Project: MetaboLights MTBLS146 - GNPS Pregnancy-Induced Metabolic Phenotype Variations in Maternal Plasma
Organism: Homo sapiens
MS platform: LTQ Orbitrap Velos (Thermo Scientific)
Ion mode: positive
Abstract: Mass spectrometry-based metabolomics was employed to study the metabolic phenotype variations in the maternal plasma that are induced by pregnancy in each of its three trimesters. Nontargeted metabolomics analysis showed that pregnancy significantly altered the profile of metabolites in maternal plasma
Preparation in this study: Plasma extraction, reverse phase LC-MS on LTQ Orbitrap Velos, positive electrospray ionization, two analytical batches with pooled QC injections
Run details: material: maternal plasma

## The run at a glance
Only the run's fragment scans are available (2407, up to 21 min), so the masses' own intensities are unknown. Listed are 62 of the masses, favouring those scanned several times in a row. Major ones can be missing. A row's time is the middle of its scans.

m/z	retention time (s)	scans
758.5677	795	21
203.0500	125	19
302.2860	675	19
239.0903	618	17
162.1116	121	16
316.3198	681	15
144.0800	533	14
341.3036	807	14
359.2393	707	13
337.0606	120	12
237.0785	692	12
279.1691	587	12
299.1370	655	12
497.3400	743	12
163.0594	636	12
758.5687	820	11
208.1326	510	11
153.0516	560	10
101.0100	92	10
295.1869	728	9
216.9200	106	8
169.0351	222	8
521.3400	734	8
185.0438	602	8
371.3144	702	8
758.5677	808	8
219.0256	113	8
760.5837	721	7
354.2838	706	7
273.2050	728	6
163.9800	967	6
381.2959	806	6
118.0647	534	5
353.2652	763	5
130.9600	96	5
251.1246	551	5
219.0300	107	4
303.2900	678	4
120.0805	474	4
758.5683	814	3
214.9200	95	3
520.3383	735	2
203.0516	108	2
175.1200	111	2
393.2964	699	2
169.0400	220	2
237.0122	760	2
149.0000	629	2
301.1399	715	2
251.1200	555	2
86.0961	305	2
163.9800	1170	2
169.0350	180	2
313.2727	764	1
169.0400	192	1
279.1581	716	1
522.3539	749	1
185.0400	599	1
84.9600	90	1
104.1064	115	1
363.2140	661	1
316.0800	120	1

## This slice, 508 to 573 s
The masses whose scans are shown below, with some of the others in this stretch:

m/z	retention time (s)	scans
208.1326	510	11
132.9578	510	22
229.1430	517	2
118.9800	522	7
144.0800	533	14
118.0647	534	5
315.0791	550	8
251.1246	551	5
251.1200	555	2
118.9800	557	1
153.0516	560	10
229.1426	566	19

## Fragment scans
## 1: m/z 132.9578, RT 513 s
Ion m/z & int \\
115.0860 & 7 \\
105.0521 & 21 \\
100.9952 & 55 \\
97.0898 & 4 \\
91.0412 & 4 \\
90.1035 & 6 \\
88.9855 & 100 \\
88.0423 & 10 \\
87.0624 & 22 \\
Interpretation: Likely inorganic or metal-containing ion. A better scan would help confirm this. Estimated probability 0.71.

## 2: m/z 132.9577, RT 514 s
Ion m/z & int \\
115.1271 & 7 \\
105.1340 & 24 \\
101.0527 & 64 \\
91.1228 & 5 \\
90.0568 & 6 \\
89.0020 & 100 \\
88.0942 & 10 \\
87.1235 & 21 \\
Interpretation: Likely inorganic or metal-containing ion. A better scan would help confirm this. Estimated probability 0.66.

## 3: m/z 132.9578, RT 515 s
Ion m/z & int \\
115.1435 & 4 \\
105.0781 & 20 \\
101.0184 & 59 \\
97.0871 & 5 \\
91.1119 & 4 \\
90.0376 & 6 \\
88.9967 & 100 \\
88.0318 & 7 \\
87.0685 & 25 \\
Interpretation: Likely inorganic or metal-containing ion. A better scan would help confirm this. Estimated probability 0.68.

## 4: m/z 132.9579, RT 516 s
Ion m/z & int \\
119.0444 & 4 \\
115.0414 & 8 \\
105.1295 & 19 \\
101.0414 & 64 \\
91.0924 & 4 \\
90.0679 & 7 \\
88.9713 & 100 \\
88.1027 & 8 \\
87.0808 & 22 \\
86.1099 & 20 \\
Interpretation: Likely inorganic or metal-containing ion. A better scan would help confirm this. Estimated probability 0.71.

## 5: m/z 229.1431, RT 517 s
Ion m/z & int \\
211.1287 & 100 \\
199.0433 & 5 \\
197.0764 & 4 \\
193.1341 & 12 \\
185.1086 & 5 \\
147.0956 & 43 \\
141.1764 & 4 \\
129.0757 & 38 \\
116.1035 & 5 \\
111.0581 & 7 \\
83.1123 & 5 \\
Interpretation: Tentative composition C12H21O4+. A better scan would help confirm this.

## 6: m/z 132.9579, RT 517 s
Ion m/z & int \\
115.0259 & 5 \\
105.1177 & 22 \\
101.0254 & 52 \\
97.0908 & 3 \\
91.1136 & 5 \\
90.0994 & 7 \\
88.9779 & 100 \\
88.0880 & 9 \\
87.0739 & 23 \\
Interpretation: Likely inorganic or metal-containing ion. A better scan would help confirm this. Estimated probability 0.62.

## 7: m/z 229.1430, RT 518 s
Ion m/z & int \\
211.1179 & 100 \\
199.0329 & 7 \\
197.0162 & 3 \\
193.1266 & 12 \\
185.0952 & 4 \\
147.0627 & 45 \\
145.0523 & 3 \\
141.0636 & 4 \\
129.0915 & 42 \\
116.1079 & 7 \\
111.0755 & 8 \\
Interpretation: Tentative composition C12H21O4+. A better scan would help confirm this. Much of the strong signal is not assigned to this ion.

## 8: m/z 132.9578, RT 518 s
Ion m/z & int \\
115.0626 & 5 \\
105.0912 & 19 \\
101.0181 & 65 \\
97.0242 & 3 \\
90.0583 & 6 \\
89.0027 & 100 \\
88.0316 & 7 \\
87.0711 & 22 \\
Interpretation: Likely inorganic or metal-containing ion. A better scan would help confirm this. Estimated probability 0.60.

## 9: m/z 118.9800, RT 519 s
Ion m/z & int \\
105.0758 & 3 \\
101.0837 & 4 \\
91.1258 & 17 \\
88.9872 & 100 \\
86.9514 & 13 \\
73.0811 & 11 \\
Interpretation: Likely inorganic or metal-containing ion. A better scan would help confirm this. Estimated probability 0.78.

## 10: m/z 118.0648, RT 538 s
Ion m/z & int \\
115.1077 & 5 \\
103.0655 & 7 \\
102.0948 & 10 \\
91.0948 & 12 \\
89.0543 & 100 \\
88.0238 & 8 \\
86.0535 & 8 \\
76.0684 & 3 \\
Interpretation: Tentative composition C8H8N+. A better scan would help confirm this. Much of the strong signal is not assigned to this ion.

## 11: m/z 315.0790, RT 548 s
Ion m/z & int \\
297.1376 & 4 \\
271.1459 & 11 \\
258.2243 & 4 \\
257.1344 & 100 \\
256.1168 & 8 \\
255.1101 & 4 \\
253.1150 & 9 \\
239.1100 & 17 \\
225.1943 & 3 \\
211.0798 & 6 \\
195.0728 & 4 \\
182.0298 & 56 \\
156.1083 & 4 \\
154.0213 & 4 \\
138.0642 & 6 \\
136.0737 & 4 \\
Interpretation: Tentative composition C10H16N2NaO8+. A better scan would help confirm this. Much of the strong signal is not assigned to this ion.

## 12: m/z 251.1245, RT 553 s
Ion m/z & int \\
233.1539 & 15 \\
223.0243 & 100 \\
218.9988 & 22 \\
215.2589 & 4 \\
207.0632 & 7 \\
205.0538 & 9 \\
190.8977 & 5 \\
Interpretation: Tentative composition C12H20NaO4+. Another ion of the same compound would help confirm this. Much of the strong signal is not assigned to this ion.

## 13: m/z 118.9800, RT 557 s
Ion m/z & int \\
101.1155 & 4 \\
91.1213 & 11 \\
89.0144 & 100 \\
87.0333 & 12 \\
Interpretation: Likely inorganic or metal-containing ion. A better scan would help confirm this. Estimated probability 0.78.

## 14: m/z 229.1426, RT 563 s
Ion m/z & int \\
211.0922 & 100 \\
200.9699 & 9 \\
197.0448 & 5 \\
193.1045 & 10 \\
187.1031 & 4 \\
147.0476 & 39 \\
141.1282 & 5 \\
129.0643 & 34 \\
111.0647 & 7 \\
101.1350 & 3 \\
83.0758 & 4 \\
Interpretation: Tentative composition C12H21O4+. A better scan would help confirm this. Much of the strong signal is not assigned to this ion.

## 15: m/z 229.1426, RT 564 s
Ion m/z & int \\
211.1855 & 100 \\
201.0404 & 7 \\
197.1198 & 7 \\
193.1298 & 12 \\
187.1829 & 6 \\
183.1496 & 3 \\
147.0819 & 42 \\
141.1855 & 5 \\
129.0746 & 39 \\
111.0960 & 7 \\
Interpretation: Tentative composition C12H21O4+. A better scan would help confirm this. Much of the strong signal is not assigned to this ion.

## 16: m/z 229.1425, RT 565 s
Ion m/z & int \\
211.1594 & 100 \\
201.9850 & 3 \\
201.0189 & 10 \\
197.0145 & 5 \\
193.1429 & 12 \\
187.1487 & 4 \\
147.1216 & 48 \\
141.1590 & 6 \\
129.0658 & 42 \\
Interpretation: Tentative composition C12H21O4+. A better scan would help confirm this. Much of the strong signal is not assigned to this ion.

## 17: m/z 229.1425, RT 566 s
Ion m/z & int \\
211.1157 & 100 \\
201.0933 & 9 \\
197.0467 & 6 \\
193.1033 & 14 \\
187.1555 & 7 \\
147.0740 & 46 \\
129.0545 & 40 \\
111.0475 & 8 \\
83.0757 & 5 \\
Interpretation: Tentative composition C12H21O4+. A better scan would help confirm this. Much of the strong signal is not assigned to this ion.

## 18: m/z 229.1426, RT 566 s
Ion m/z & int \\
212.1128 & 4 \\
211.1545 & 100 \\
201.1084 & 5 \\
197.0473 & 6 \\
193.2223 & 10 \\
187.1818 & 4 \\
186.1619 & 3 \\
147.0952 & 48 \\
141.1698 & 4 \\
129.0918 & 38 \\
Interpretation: Tentative composition C12H21O4+. A better scan would help confirm this. Much of the strong signal is not assigned to this ion.

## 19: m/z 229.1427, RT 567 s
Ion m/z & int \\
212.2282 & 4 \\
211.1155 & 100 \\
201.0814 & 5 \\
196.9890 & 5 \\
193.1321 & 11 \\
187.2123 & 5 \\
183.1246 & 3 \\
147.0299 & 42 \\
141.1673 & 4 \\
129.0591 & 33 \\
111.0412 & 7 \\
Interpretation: Tentative composition C12H21O4+. A better scan would help confirm this. Much of the strong signal is not assigned to this ion.

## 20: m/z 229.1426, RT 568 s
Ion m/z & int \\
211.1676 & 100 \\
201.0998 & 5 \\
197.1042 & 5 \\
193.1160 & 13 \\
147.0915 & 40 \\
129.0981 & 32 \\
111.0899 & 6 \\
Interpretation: Tentative composition C12H21O4+. A better scan would help confirm this. Much of the strong signal is not assigned to this ion.

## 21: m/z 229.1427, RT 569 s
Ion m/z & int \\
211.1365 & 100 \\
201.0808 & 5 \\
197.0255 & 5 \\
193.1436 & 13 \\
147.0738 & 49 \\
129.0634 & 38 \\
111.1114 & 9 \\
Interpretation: C12H21O4+; most likely C12H20O4 as [M+H]+. No structure assigned. Much of the strong signal is not assigned to this ion.

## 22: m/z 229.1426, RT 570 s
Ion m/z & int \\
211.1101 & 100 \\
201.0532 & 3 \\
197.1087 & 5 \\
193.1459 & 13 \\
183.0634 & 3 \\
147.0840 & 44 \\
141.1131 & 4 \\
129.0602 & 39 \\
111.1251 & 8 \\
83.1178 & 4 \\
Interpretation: Tentative composition C12H21O4+. A better scan would help confirm this. Much of the strong signal is not assigned to this ion.

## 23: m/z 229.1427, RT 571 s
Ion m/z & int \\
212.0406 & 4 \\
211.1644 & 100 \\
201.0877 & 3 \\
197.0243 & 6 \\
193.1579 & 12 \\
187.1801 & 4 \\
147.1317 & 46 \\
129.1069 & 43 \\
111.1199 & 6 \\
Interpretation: Tentative composition C12H21O4+. A better scan would help confirm this. Much of the strong signal is not assigned to this ion.

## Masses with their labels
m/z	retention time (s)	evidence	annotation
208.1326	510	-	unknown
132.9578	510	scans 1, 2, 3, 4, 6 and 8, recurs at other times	probably an inorganic or metal-containing ion (perhaps background, or a peak's tail)
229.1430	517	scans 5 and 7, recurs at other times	tentatively C12H21O4+ (perhaps background, or a peak's tail)
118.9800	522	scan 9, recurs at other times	probably an inorganic or metal-containing ion (perhaps background, or a peak's tail)
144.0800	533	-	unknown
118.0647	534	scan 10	tentatively C8H8N+ (the spectrum may be mixed)
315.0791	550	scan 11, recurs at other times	tentatively C10H16N2NaO8+ (the spectrum may be mixed) (perhaps background, or a peak's tail)
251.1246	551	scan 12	tentatively C12H20NaO4+ (the spectrum may be mixed)
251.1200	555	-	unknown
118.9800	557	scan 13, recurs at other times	probably an inorganic or metal-containing ion (perhaps background, or a peak's tail)
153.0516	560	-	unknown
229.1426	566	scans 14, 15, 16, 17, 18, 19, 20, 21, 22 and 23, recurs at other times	probably C12H20O4 [M+H]+ (the spectrum may be mixed) (perhaps background, or a peak's tail)